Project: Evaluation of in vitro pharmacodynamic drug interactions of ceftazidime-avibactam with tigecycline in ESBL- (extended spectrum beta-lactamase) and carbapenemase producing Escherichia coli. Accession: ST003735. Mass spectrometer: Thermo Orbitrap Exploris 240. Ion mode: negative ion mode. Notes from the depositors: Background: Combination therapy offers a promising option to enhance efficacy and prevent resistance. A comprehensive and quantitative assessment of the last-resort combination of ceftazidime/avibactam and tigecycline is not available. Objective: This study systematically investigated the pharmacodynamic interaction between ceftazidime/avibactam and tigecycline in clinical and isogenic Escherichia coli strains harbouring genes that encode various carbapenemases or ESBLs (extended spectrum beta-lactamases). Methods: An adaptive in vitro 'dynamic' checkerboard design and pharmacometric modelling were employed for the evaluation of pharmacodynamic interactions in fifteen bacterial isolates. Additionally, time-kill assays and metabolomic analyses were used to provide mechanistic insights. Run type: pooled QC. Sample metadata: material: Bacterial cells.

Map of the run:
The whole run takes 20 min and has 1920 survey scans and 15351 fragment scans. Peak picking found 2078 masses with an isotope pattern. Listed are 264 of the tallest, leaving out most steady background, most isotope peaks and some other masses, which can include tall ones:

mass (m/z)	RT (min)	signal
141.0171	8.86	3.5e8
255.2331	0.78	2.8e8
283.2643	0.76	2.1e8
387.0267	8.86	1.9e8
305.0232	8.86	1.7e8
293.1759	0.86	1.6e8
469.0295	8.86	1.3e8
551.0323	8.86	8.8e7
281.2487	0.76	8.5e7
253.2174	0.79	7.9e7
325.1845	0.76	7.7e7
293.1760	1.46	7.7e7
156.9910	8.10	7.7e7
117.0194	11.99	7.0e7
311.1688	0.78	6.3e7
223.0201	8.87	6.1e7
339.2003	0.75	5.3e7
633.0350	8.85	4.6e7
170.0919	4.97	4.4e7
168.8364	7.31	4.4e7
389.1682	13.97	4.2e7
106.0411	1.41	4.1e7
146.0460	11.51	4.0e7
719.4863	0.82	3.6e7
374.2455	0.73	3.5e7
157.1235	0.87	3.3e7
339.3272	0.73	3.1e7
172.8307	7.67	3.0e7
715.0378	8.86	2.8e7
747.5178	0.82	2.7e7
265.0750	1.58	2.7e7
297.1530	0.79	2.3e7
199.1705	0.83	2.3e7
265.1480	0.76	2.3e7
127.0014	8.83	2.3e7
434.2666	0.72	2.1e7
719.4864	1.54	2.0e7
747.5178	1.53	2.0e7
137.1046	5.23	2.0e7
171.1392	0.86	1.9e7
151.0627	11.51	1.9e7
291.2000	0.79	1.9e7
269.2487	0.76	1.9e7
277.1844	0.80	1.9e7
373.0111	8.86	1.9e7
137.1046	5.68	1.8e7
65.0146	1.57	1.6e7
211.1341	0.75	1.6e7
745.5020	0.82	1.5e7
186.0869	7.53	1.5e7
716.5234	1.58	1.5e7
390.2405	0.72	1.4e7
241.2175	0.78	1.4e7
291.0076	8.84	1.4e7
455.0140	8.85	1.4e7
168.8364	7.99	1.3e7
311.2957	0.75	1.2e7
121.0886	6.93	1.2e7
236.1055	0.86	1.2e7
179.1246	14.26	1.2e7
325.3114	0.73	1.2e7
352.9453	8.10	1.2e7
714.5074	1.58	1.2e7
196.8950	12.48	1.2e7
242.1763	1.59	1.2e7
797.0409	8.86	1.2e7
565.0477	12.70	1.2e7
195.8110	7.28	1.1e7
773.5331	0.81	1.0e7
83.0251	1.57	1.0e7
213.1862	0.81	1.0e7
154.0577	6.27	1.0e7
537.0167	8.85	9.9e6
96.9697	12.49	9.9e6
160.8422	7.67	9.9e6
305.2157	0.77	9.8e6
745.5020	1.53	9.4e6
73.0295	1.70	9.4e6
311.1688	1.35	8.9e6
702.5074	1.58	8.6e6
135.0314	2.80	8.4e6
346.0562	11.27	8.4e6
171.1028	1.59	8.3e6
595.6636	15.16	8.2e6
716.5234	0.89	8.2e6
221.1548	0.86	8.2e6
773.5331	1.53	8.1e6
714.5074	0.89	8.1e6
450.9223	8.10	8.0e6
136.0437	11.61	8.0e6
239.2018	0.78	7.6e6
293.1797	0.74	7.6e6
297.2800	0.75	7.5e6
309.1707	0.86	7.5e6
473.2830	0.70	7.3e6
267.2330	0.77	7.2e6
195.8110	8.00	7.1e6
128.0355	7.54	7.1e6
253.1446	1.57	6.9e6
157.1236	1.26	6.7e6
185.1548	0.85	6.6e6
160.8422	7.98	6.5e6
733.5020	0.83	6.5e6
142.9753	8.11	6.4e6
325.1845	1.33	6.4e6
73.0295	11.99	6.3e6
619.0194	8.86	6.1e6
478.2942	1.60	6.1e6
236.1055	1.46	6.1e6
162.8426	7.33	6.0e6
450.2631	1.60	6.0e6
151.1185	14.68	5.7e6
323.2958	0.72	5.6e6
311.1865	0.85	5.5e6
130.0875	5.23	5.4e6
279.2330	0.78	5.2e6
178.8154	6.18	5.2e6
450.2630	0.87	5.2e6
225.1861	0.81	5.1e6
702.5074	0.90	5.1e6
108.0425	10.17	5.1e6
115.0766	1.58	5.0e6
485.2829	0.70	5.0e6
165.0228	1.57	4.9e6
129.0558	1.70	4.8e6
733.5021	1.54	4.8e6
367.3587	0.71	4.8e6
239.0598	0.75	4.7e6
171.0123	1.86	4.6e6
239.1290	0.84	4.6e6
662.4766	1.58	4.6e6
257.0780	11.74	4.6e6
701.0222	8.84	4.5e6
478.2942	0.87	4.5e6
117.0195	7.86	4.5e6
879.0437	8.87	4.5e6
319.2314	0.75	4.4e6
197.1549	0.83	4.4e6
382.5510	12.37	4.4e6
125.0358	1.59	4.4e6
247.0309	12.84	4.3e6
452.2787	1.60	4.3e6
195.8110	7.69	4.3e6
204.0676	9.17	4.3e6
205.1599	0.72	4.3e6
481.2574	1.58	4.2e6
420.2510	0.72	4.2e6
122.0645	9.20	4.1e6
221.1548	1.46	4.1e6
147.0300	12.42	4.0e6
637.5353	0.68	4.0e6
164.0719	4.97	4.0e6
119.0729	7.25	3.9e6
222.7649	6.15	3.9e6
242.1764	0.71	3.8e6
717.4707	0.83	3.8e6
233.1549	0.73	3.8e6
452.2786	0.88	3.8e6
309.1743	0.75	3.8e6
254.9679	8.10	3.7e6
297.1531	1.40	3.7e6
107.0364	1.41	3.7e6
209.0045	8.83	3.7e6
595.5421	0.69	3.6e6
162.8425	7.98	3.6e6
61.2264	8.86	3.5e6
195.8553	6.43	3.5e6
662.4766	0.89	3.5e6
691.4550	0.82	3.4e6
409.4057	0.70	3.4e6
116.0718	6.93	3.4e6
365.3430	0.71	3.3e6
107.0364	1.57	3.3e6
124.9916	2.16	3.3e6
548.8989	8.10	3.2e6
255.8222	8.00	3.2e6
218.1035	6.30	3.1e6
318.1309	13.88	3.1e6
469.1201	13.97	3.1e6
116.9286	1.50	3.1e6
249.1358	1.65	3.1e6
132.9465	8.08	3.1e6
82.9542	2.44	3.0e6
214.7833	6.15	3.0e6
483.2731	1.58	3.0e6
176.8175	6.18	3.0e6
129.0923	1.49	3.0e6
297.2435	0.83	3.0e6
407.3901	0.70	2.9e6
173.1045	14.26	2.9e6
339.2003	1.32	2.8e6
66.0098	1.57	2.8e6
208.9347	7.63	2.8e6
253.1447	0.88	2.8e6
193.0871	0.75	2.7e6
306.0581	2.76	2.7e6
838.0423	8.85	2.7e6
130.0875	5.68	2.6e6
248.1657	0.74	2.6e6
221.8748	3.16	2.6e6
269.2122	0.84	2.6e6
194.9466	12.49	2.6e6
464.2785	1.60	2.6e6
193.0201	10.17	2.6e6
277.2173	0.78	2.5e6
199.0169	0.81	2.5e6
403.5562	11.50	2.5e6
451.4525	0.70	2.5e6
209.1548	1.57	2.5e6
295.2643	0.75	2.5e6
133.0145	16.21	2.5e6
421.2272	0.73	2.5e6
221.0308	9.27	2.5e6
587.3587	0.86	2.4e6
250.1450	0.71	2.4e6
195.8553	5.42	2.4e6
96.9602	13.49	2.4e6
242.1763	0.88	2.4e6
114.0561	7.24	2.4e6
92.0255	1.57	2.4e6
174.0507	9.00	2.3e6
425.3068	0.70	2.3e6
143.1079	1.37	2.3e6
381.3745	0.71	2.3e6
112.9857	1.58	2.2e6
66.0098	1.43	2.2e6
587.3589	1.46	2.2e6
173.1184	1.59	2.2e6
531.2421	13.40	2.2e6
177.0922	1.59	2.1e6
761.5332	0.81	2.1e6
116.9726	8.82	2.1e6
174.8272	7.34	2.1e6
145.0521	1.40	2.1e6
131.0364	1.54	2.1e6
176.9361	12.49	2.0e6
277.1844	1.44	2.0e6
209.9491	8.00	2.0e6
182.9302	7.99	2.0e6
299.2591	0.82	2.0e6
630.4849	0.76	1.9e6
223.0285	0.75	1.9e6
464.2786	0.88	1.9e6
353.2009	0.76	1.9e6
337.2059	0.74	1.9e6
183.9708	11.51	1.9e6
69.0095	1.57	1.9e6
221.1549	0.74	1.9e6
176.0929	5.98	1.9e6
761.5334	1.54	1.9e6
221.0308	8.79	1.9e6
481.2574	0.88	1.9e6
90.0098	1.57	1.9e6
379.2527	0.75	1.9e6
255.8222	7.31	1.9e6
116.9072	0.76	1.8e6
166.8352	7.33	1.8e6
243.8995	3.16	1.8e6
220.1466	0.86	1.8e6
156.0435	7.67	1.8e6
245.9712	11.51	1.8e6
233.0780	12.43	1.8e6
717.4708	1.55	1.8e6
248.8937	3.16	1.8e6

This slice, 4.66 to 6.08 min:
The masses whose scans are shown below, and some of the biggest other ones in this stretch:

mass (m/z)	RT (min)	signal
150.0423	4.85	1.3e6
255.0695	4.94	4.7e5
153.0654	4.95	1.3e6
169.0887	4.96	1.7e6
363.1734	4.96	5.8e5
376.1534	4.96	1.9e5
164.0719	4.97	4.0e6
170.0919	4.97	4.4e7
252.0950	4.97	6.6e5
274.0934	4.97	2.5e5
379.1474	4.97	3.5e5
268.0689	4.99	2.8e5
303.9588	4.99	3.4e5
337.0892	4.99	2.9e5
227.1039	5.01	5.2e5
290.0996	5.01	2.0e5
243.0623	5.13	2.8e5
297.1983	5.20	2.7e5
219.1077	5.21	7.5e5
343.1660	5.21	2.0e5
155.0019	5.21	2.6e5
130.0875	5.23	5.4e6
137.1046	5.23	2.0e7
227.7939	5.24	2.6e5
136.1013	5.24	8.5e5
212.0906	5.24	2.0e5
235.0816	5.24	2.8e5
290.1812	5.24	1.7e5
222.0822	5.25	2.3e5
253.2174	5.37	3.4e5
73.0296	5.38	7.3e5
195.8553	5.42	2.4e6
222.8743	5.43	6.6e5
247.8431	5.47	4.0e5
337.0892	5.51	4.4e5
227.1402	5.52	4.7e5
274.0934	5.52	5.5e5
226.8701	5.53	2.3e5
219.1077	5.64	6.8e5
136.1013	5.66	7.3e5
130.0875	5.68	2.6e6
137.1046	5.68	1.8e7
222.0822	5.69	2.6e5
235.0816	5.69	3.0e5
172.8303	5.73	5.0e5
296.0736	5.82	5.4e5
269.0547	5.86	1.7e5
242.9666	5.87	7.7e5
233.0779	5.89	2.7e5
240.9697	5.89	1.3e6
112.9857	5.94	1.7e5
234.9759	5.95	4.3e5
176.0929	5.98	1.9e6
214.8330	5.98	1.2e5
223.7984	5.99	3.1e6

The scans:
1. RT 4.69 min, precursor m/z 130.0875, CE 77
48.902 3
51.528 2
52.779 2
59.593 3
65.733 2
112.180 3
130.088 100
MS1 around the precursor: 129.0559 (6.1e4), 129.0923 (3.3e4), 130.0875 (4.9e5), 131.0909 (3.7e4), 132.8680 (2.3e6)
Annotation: Ion formula C6H12NO2-; adduct and structure open. This scan alone may not settle the call.

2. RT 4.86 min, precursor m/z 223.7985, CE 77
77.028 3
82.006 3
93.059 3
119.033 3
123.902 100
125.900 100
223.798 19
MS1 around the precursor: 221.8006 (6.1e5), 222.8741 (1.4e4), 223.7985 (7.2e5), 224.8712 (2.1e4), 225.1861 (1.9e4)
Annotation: Reads as inorganic or metal-containing ion. This scan alone may not settle the call.

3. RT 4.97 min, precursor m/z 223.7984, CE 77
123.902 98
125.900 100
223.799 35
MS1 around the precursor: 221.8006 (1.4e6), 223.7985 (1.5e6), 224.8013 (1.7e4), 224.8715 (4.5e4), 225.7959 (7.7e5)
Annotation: Reads as inorganic or metal-containing ion. This scan alone may not settle the call.

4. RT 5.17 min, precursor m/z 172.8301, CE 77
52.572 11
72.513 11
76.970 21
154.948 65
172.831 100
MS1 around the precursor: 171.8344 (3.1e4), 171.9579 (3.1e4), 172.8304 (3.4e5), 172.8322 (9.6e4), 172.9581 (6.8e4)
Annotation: Reads as inorganic or metal-containing ion. This scan alone may not settle the call.

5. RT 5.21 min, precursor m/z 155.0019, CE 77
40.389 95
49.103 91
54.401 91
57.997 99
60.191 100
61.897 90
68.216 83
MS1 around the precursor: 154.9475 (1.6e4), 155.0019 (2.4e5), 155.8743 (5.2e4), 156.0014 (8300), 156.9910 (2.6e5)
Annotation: Ion formula probably C3H7O5S-. Another ion of the same compound would help confirm this. Some main peaks are unassigned, so the spectrum may be mixed.

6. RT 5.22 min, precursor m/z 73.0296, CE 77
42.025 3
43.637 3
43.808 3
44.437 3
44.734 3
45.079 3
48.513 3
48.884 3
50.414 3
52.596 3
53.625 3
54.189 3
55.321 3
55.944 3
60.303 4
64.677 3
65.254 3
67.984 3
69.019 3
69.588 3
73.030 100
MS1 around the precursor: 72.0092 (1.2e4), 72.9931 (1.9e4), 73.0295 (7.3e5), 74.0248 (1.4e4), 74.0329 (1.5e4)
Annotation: Ion formula C3H5O2-; adduct and structure open.

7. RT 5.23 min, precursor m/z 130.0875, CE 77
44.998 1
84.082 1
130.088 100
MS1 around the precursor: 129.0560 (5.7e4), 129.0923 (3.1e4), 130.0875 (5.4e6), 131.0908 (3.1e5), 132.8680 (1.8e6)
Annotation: Ion formula C6H12NO2-; adduct and structure open. This scan alone may not settle the call.
Peak formulas, by exact mass:
  44.998 = CHO2- (loss of C5H11N)
  84.082 = C5H10N- (loss of CH2O2)
  130.088 = precursor

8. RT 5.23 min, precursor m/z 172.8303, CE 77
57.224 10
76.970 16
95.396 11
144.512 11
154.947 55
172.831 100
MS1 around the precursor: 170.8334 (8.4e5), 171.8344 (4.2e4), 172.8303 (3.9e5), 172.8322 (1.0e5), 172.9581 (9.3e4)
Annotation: Reads as inorganic or metal-containing ion. This scan alone may not settle the call.

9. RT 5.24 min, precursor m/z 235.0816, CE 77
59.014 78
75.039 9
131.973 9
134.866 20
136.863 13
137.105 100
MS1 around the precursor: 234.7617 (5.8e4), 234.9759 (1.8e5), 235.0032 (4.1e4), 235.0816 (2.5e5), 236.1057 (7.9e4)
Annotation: Precursor loses H3PO4 to 137.105. No formula scored well. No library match. The spectrum may be mixed.

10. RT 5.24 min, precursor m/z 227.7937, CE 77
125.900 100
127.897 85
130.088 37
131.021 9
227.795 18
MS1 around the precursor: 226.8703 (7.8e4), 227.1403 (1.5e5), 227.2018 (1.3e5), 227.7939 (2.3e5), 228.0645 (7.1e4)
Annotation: Reads as inorganic or metal-containing ion. This scan alone may not settle the call.

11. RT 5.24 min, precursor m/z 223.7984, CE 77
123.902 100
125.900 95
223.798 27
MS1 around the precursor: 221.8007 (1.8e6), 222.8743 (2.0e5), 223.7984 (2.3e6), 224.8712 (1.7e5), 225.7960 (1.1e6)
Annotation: Reads as inorganic or metal-containing ion. This scan alone may not settle the call.

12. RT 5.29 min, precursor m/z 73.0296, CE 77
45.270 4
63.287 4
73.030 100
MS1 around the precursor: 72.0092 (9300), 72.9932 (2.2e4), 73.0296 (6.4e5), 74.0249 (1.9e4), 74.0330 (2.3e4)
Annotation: Ion formula C3H5O2-; adduct and structure open. This scan alone may not settle the call.

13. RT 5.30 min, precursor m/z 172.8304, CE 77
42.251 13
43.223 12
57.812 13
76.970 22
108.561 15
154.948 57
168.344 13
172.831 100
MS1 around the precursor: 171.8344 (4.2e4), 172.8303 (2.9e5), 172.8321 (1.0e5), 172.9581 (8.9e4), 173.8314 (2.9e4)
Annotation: Reads as inorganic or metal-containing ion. This scan alone may not settle the call.

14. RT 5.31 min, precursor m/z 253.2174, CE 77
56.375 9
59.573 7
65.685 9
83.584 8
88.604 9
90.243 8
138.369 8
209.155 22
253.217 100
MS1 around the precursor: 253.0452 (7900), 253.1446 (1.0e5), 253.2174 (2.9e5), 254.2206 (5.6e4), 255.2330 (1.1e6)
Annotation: Ion formula C16H29O2-; adduct and structure open. This scan alone may not settle the call.

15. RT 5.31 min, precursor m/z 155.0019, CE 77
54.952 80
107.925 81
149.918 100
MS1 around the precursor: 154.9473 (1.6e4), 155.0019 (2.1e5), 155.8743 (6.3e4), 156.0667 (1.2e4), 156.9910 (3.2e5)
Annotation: Ion formula probably C3H7O5S-. Another ion of the same compound would help confirm this. Some main peaks are unassigned, so the spectrum may be mixed.

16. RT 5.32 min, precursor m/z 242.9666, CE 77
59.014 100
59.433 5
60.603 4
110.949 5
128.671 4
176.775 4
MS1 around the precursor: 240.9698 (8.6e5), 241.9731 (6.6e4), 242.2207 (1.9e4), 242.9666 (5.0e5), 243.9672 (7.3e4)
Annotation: Ion formula probably C9H8BrO3-. This scan alone may not settle the call.
Peak formulas, by exact mass:
  59.014 = C2H3O2- (loss of C7H5BrO)

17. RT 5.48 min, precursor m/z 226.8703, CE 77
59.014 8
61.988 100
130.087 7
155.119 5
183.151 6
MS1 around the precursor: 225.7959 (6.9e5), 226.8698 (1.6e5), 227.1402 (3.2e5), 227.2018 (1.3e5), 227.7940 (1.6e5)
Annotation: No formula scored well. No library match. The spectrum may be mixed.

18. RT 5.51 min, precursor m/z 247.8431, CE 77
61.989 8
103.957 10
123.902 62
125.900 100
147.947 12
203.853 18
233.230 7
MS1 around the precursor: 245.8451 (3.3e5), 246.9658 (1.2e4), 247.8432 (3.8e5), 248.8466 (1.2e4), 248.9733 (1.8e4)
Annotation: Reads as inorganic or metal-containing ion.

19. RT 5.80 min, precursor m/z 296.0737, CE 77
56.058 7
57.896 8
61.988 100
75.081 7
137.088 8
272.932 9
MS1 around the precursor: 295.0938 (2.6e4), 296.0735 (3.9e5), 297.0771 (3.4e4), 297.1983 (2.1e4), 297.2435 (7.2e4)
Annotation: Ranked ion formulas (unconfirmed): C8H14N3O9-, score 0.24. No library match.

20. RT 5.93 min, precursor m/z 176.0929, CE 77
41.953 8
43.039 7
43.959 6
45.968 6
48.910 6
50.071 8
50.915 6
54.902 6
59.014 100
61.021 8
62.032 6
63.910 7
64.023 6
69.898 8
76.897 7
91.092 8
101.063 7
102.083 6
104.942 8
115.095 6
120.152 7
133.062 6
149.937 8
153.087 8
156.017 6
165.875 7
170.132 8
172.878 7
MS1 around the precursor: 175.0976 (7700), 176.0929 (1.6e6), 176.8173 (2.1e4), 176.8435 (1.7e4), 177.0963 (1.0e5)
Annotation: Ion formula C7H14NO4-; adduct and structure open.
Peak formulas, by exact mass:
  59.014 = C2H3O2- (loss of C5H11NO2)

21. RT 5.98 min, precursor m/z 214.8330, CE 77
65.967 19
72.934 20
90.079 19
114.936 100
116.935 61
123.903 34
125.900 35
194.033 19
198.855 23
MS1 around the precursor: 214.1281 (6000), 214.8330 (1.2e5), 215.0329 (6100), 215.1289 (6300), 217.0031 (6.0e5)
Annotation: Reads as inorganic or metal-containing ion.

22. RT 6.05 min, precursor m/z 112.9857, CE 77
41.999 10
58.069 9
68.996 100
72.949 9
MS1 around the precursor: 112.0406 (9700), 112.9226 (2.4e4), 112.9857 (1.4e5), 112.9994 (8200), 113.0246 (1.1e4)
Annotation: [M-H]- of C2HF3O2; best candidate, uncertain: Trifluoroacetic acid, O=C(O)C(F)(F)F. Class: Carboxylic acids and derivatives.
Peak formulas, by exact mass:
  68.996 = CF3- (loss of CO2)
Chance of each structure for C2HF3O2 [M-H]-:
  Trifluoroacetic acid, O=C(O)C(F)(F)F, p=54%
  2,2-difluoro-2-hydroxyacetyl fluoride, O=C(F)C(O)(F)F, p=12%
  3,3,4-trifluorodioxetane, FC1OOC1(F)F, p=5%
  other, p=29%

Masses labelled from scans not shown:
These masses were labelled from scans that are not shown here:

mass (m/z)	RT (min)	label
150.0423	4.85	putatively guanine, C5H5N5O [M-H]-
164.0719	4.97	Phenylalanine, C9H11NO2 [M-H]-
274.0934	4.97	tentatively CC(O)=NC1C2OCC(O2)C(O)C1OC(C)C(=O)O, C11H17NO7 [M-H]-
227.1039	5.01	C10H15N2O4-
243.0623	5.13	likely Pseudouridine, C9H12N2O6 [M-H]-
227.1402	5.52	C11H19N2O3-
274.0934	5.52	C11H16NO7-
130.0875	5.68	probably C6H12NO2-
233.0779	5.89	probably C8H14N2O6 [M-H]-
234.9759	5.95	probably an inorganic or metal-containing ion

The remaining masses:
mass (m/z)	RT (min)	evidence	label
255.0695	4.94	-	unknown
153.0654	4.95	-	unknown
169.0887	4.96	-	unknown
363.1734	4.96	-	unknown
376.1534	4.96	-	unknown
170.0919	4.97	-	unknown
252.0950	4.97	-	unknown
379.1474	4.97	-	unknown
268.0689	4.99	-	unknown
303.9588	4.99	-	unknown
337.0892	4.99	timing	probably [M+NO3]- of the molecule that gives 274.0934 (tentatively CC(O)=NC1C2OCC(O2)C(O)C1OC(C)C(=O)O)
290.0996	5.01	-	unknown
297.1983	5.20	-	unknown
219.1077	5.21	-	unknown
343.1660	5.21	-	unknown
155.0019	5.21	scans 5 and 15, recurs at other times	tentatively C3H7O5S- (the spectrum may be mixed) (perhaps background, or a peak's tail)
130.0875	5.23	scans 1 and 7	probably C6H12NO2-
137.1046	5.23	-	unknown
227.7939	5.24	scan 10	probably an inorganic or metal-containing ion
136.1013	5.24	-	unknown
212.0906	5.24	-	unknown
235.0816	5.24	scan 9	unknown
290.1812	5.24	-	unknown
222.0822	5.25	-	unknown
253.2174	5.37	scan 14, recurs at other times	probably C16H29O2- (perhaps background, or a peak's tail)
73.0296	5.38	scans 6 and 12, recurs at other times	probably C3H5O2- (perhaps background, or a peak's tail)
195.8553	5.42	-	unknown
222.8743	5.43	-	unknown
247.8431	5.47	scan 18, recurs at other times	probably an inorganic or metal-containing ion (perhaps background, or a peak's tail)
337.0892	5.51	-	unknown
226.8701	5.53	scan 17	unknown
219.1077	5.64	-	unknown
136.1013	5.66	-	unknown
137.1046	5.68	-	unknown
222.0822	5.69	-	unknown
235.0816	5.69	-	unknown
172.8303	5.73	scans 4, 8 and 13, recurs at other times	probably an inorganic or metal-containing ion (perhaps background, or a peak's tail)
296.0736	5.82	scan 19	unknown
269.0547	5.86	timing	probably [M+Cl]- of the molecule that gives 233.0779 (C8H14N2O6)
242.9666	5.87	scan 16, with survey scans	probably an isotope peak of 240.9697, and not the ion that its scan alone suggests
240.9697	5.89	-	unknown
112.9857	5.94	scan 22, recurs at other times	tentatively Trifluoroacetic acid, C2HF3O2 [M-H]-, usually a lab contaminant (perhaps background, or a peak's tail)
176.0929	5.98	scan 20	C7H14NO4-
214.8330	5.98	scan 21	probably an inorganic or metal-containing ion
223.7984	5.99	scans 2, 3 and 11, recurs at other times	probably an inorganic or metal-containing ion (perhaps background, or a peak's tail)

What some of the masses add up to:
- At 4.97 min, 2 masses probably come from one molecule, tentatively CC(O)=NC1C2OCC(O2)C(O)C1OC(C)C(=O)O (C11H17NO7): 274.0934 [M-H]- and 337.0892 [M+NO3]-.
- At 5.89 min, 2 masses probably come from one molecule, C8H14N2O6: 233.0779 [M-H]- and 269.0547 [M+Cl]-.